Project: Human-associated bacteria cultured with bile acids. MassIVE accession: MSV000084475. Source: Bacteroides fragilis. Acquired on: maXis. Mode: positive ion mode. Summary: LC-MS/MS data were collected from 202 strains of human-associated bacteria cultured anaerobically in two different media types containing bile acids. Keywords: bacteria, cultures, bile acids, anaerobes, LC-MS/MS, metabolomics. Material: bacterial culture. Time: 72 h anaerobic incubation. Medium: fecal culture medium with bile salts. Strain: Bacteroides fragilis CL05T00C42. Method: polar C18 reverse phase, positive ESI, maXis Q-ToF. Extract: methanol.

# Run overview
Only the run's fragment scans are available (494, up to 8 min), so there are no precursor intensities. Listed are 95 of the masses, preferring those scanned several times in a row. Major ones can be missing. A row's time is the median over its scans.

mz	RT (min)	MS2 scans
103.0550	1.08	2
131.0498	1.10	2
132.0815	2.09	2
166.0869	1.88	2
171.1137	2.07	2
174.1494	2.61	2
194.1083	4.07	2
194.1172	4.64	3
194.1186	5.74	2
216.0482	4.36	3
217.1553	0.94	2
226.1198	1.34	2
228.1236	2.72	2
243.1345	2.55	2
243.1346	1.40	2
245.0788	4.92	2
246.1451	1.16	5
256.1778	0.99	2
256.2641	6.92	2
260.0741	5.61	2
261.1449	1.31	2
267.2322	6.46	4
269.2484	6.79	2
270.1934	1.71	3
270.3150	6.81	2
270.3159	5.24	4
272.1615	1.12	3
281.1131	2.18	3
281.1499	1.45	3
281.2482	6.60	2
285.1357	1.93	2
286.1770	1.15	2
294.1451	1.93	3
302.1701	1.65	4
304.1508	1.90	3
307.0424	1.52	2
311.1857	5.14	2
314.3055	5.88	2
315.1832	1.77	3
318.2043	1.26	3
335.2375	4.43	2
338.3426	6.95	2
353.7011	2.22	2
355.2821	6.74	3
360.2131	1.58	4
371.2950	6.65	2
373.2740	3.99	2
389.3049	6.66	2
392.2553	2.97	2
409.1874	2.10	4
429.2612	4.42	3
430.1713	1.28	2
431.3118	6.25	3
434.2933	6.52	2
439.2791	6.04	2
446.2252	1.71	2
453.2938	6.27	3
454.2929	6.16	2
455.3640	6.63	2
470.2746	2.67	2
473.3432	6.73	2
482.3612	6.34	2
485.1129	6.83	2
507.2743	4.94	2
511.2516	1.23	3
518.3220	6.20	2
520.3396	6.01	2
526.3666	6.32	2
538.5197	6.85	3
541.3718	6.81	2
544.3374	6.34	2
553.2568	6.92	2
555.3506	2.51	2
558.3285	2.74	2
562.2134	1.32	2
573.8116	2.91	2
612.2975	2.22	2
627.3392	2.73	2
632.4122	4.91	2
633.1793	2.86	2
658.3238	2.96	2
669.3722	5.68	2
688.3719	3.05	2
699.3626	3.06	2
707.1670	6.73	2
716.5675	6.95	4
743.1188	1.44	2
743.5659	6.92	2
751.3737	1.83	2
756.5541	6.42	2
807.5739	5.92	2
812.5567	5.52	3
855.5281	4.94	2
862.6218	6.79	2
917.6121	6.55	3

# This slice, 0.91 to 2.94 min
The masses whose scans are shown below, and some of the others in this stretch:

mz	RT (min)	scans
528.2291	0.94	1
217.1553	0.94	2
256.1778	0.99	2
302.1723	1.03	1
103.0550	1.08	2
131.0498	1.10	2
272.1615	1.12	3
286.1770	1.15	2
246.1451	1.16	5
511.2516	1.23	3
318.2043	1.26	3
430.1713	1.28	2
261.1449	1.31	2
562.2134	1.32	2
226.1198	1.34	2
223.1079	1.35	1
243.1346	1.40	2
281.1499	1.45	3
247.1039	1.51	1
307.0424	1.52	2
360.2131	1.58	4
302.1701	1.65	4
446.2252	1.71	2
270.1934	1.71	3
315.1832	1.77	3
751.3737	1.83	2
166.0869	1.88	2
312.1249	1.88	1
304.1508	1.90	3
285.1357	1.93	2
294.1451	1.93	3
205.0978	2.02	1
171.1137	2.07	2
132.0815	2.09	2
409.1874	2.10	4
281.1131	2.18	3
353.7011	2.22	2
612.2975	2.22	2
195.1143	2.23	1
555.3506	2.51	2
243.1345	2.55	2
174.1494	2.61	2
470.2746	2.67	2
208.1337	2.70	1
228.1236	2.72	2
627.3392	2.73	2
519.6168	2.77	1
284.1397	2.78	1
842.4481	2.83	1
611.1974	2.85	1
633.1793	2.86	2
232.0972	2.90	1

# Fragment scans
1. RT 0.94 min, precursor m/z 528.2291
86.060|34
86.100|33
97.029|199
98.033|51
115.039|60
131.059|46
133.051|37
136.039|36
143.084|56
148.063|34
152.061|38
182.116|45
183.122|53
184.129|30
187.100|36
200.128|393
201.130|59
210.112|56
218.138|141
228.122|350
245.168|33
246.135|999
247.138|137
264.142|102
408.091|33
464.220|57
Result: Composition C21H38NO14+; not identified further.
Annotated peaks:
246.135: C11H20NO5+
200.128: C10H18NO3+
115.039: C5H7O3+
97.029: C5H5O2+

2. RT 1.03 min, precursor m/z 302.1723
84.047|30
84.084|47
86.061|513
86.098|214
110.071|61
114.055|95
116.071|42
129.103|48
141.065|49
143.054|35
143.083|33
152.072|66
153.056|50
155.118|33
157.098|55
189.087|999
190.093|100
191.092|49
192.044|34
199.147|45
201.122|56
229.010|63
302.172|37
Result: Ion C13H24N3O5+, likely [M+H]+ of C13H23N3O5; structure open.
Candidates for C13H23N3O5 [M+H]+, with the chance of each:
CC(C)CC(N)C(=O)N1CC(O)CC1C(=O)NCC(=O)O (in silico): 0.09
CCC(C)C(N)C(=O)N1CC(O)CC1C(=O)NCC(=O)O (in silico): 0.06
none of these: 0.85
Annotated peaks:
302.172: precursor
189.087: C7H13N2O4+
157.098: C7H13N2O2+
153.056: C8H9O3+
129.103: C6H13N2O+
116.071: C5H10NO2+
114.055: C5H8NO2+
86.061: C4H8NO+

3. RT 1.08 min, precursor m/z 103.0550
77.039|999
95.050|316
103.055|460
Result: Composition C8H7+; not identified further.
Annotated peaks:
103.055: precursor
77.039: C6H5+ (loss of C2H2)

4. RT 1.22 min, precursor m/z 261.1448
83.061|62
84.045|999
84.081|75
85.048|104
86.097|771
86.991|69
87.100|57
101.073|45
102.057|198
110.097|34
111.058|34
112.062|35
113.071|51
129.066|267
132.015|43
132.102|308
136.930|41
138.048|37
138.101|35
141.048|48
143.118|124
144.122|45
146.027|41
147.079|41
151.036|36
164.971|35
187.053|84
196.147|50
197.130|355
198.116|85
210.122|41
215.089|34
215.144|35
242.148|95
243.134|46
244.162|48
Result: Ion C11H21N2O5+, likely [M+H]+ of C11H20N2O5; structure open. Likely class: Carboxylic acids and derivatives.
Candidates for C11H20N2O5 [M+H]+, with the chance of each:
Glu-Leu, CC(C)CC(NC(=O)C(N)CCC(=O)O)C(=O)O: 0.35
none of these: 0.65
Annotated peaks:
243.134: C11H19N2O4+ (loss of H2O)
197.130: C10H17N2O2+ (loss of CH2O2 + H2O)
143.118: C7H15N2O+
132.102: C6H14NO2+
129.066: C5H9N2O2+
113.071: C5H9N2O+
86.097: C5H12N+
84.081: C5H10N+
84.045: C4H6NO+
83.061: C4H7N2+

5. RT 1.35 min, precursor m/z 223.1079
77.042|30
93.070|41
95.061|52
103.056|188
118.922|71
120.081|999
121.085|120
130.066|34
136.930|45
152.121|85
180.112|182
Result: Ion C11H15N2O3+, likely [M+H]+ of C11H14N2O3; structure open.
Annotated peaks:
120.081: C8H10N+
95.061: C5H7N2+
93.070: C7H9+

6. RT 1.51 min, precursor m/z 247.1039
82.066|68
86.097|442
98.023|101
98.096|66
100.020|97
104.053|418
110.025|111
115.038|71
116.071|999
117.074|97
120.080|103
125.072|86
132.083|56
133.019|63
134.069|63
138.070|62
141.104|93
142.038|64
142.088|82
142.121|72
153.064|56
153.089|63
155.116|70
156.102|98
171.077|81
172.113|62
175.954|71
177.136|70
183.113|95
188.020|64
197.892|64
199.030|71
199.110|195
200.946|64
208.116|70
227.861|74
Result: Fragments with one fitting formula: 172.113 C12H14N+, 171.077 C7H11N2O3+, 116.071 C5H10NO2+, 110.025 C5H4NO2+, 98.096 C6H12N+, 98.023 C4H4NO2+, 86.097 C5H12N+, 82.066 C5H8N+.

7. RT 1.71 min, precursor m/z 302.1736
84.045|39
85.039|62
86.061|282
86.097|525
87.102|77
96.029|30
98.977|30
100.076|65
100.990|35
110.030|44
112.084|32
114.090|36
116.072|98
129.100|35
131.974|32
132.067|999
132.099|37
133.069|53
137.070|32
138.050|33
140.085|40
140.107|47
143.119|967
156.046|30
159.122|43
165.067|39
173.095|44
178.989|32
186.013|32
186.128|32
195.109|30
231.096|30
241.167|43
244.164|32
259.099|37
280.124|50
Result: Ion C13H24N3O5+, likely [M+H]+ of C13H23N3O5; structure open. Likely class: Carboxylic acids and derivatives.
Candidates for C13H23N3O5 [M+H]+, with the chance of each:
CC(C)CC(NC(=O)CN)C(=O)N1CC(O)CC1C(=O)O: 0.27
CCC(C)C(NC(=O)CN)C(=O)N1CC(O)CC1C(=O)O (in silico): 0.06
none of these: 0.67
Annotated peaks:
143.119: C7H15N2O+
140.107: C8H14NO+
132.067: C5H10NO3+
116.072: C5H10NO2+
100.076: C5H10NO+
86.097: C5H12N+
86.061: C4H8NO+

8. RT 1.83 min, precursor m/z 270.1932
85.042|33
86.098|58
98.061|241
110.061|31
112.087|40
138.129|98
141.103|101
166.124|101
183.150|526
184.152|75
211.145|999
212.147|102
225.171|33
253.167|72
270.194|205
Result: Ion C12H24N5O2+, likely [M+H]+ of C12H23N5O2; structure open.
Candidates for C12H23N5O2 [M+H]+, with the chance of each:
cyclo(L-Leu-Arg), CC(C)CC1NC(=O)C(CCCNC(=N)N)NC1=O: 0.44
CCC(C)C1NC(=O)C(CCCNC(=N)N)NC1=O (in silico): 0.07
none of these: 0.49
Annotated peaks:
270.194: precursor
253.167: C12H21N4O2+ (loss of NH3)
211.145: C11H19N2O2+ (loss of CH5N3)
183.150: C10H19N2O+ (loss of C2H5N3O)
166.124: C10H16NO+
141.103: C7H13N2O+
138.129: C9H16N+
98.061: C5H8NO+

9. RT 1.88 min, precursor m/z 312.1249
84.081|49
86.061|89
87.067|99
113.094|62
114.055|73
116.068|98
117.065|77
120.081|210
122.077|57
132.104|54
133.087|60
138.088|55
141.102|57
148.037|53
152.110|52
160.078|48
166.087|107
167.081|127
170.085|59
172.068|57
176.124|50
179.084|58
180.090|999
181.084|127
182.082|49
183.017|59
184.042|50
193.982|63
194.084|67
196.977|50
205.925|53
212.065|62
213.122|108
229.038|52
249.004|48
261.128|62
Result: Fragments with one fitting formula: 133.087 C6H13O3+, 132.104 C6H14NO2+, 120.081 C8H10N+, 114.055 C5H8NO2+, 86.061 C4H8NO+.

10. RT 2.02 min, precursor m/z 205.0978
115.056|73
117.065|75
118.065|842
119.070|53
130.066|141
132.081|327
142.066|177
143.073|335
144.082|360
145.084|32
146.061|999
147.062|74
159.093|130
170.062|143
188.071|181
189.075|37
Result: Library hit: Tryptophan; C11H12N2O2; [M+H]+; NC(Cc1c[nH]c2ccccc12)C(=O)O.
Annotated peaks:
188.071: C11H10NO2+ (loss of NH3)
170.062: C11H8NO+ (loss of H2O + NH3)
159.093: C10H11N2+ tryptophan immonium
146.061: C9H8NO+ (loss of C2H5NO)
144.082: C10H10N+ (loss of CH3NO2)
143.073: C10H9N+•
142.066: C10H8N+ (loss of CH5NO2)
132.081: C9H10N+ (*Cc1c[nH]c2ccccc12)
130.066: C9H8N+ indolylmethyl (quinolinium)
118.065: C8H8N+ (*c1c[nH]c2ccccc12)
115.056: C9H7+ (loss of C2H6N2O2)

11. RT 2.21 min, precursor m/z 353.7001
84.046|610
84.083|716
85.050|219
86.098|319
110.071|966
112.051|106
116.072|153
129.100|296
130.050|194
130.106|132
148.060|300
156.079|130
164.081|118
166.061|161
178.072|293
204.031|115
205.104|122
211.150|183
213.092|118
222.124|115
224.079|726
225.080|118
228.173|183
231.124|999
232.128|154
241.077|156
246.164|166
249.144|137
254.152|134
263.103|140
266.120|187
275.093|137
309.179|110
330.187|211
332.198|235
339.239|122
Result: Fragments with one fitting formula: 130.050 C5H8NO3+, 116.072 C5H10NO2+, 112.051 C4H6N3O+, 110.071 C5H8N3+.

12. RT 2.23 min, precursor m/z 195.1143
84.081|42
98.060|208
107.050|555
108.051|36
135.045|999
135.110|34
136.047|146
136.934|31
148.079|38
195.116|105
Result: Composition C10H15N2O2+; not identified further.
Candidates for C10H14N2O2 [M+H]+, with the chance of each:
O=C1C2CCCN2C(=O)C2CCCN12: 0.47
C=CCC1NC(=O)C2CCCN2C1=O: 0.05
3,6-bis(prop-2-enyl)piperazine-2,5-dione, C=CCC1NC(=O)C(CC=C)NC1=O: 0.04
none of these: 0.44
Annotated peaks:
195.116: precursor
135.045: C8H7O2+ (loss of C2H8N2)
107.050: C7H7O+ (loss of C3H8N2O)
98.060: C5H8NO+ (loss of C5H7NO)
84.081: C5H10N+

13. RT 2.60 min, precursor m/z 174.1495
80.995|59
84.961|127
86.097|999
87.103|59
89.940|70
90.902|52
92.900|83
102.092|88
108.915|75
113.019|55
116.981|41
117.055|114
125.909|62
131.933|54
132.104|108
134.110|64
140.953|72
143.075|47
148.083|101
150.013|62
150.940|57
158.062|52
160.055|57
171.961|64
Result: Ion C9H20NO2+, likely [M+H]+ of C9H19NO2; structure open.
Annotated peaks:
102.092: C5H12NO+ (loss of C4H8O)
86.097: C5H12N+ (loss of C4H8O2)

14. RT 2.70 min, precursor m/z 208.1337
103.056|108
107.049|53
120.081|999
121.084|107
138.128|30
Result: Composition C12H18NO2+; not identified further.
Annotated peaks:
120.081: C8H10N+ (loss of C4H8O2)
107.049: C7H7O+

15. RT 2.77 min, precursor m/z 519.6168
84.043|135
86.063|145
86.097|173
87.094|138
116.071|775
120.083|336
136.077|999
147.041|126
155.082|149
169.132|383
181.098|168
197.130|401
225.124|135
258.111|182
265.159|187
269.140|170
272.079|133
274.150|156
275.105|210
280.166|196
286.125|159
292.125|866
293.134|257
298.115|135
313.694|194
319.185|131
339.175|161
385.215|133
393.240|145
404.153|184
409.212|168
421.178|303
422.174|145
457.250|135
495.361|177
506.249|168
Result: Fragments with one fitting formula: 116.071 C5H10NO2+, 86.097 C5H12N+.

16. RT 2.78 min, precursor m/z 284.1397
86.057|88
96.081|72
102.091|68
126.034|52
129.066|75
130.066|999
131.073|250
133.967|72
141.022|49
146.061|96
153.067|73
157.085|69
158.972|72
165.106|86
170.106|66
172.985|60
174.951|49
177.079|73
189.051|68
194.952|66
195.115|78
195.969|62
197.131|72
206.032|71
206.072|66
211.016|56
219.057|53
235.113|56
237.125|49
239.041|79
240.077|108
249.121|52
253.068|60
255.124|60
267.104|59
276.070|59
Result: Ion C16H18N3O2+, likely [M+H]+ of C16H17N3O2; structure open.
Candidates for C16H17N3O2 [M+H]+, with the chance of each:
cyclo(L-Trp-L-Pro), O=C1NC(Cc2c[nH]c3ccccc23)C(=O)N2CCCC12: 0.07
CC=C1NC(=O)C(Cc2c[nH]c3ccccc23)N(C)C1=O: 0.04
none of these: 0.89
Annotated peaks:
240.077: C13H10N3O2+ (loss of C3H8)
206.072: C13H8N3+
195.115: C10H15N2O2+ (loss of C6H3N)
153.067: C7H9N2O2+
146.061: C9H8NO+
131.073: C9H9N+•
130.066: C9H8N+
129.066: C5H9N2O2+
102.091: C5H12NO+
96.081: C6H10N+

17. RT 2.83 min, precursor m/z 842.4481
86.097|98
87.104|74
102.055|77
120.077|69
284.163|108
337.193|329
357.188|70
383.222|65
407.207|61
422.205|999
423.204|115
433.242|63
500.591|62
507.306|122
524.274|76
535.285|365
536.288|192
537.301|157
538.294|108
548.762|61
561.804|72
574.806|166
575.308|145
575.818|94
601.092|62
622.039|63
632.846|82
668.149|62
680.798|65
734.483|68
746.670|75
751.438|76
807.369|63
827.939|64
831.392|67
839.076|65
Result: Fragments with one fitting formula: 102.055 C4H8NO2+, 86.097 C5H12N+.

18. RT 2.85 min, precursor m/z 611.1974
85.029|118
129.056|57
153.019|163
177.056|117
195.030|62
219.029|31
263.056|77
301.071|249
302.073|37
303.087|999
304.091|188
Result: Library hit: Hesperidin; C28H34O15; [M+H]+; COc1ccc(C2CC(=O)c3c(O)cc(OC4OC(COC5OC(C)C(O)C(O)C5O)C(O)C(O)C4O)cc3O2)cc1O. The isomer Neohesperidin (COc1ccc(C2CC(=O)c3c(O)cc(OC4OC(CO)C(O)C(O)C4OC4OC(C)C(O)C(O)C4O)cc3O2)cc1O) fits about as well.
Annotated peaks:
303.087: C16H15O6+
301.071: C16H13O6+
263.056: C13H11O6+
219.029: C11H7O5+
195.030: C9H7O5+
177.056: C10H9O3+
153.019: C7H5O4+
129.056: C6H9O3+
85.029: C4H5O2+

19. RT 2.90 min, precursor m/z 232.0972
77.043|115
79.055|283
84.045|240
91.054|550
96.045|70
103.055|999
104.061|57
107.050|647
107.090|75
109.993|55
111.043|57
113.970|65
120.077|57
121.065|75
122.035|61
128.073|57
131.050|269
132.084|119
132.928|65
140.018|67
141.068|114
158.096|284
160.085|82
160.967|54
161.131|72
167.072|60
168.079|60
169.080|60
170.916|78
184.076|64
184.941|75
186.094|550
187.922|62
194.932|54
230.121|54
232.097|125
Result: Composition C13H14NO3+; not identified further.
Annotated peaks:
232.097: precursor
184.076: C12H10NO+ (loss of CH4O2)
167.072: C9H11O3+ (loss of C4H3N)
131.050: C9H7O+
121.065: C8H9O+
107.050: C7H7O+
103.055: C8H7+
96.045: C5H6NO+
91.054: C7H7+
84.045: C4H6NO+
79.055: C6H7+

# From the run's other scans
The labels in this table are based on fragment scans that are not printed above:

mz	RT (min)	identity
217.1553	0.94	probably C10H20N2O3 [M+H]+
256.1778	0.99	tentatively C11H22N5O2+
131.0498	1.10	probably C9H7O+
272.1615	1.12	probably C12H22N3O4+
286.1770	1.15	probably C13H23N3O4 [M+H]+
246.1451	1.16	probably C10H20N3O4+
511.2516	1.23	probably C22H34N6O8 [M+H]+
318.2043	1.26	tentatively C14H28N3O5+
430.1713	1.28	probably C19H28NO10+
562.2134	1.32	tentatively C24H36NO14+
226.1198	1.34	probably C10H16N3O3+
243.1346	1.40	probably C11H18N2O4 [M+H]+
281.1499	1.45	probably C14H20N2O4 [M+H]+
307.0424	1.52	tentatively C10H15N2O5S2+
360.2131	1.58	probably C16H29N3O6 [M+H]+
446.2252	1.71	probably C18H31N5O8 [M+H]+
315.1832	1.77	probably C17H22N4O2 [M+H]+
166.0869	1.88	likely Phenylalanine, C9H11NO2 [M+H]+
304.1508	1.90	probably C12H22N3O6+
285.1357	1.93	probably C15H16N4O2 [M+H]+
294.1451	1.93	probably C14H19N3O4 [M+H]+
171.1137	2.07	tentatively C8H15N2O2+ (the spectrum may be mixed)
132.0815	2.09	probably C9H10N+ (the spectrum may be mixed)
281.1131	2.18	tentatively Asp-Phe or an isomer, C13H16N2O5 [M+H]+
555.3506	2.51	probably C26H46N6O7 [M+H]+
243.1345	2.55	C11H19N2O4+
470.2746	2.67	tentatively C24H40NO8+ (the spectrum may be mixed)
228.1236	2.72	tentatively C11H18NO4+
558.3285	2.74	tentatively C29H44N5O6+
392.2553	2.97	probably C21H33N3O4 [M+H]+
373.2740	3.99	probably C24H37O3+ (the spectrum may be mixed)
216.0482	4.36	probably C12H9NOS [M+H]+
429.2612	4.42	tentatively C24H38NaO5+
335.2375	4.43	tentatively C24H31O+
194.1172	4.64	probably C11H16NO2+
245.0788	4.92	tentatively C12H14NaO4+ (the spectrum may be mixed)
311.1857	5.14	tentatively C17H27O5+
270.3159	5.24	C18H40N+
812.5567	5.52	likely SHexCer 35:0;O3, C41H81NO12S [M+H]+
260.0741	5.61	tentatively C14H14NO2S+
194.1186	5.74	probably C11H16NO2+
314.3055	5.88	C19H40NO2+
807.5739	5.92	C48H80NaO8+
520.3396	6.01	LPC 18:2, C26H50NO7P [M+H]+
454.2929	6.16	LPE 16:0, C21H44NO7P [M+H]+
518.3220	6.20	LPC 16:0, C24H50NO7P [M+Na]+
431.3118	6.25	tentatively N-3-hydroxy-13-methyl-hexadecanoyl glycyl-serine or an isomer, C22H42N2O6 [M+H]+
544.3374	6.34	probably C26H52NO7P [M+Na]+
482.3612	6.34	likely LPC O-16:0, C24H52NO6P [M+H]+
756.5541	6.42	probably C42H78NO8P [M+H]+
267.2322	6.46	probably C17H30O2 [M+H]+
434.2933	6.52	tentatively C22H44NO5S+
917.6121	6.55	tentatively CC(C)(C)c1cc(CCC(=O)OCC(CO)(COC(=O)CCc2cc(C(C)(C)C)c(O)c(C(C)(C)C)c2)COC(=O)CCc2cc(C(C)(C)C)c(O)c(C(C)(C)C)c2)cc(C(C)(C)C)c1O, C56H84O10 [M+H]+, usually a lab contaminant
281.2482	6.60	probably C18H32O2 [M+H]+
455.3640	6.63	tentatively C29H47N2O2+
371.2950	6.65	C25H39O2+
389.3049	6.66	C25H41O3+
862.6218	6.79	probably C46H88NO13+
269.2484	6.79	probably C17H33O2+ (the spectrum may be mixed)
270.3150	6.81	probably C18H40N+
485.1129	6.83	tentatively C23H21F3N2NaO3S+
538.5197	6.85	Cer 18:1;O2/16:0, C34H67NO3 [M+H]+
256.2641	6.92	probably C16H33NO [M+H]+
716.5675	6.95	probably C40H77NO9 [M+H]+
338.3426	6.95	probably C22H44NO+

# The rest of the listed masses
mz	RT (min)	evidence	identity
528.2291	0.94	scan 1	C21H38NO14+
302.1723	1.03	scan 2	probably C13H23N3O5 [M+H]+
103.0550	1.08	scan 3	C8H7+
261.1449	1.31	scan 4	probably C11H20N2O5 [M+H]+
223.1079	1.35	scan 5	probably C11H14N2O3 [M+H]+
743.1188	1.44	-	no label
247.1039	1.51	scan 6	no label
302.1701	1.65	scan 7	probably C13H23N3O5 [M+H]+
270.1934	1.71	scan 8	probably C12H23N5O2 [M+H]+
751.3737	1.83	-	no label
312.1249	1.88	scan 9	no label
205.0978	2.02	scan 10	putatively Tryptophan, C11H12N2O2 [M+H]+
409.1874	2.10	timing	probably [2M+H]+ of the molecule that gives 205.0978 (putatively Tryptophan)
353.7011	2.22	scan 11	no label
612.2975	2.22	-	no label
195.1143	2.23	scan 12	C10H15N2O2+
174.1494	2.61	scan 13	probably C9H19NO2 [M+H]+
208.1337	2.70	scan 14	C12H18NO2+
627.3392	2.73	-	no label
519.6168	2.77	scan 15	no label
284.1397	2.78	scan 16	probably C16H17N3O2 [M+H]+
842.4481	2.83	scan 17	no label
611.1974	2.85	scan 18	putatively Hesperidin or an isomer, C28H34O15 [M+H]+
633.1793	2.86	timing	probably [M+Na]+ of the molecule that gives 611.1974 (putatively Hesperidin or an isomer)
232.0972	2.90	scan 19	C13H14NO3+
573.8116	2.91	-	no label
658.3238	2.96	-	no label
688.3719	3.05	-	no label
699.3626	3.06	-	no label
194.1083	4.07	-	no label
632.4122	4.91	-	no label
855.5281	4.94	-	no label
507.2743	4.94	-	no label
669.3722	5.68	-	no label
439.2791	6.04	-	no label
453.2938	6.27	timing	probably [M+Na]+ of the molecule that gives 431.3118 (C22H42N2O6)
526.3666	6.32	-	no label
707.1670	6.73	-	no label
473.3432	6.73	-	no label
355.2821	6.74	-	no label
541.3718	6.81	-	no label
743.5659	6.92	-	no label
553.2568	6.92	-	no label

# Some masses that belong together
- At 2.02 min, 2 masses probably come from one molecule, putatively Tryptophan (C11H12N2O2): 205.0978 [M+H]+ and 409.1874 [2M+H]+.
- At 2.85 min, 2 masses probably come from one molecule, putatively Hesperidin or an isomer (C28H34O15): 611.1974 [M+H]+ and 633.1793 [M+Na]+.
- At 6.25 min, 2 masses probably come from one molecule, tentatively N-3-hydroxy-13-methyl-hexadecanoyl glycyl-serine or an isomer (C22H42N2O6): 431.3118 [M+H]+ and 453.2938 [M+Na]+.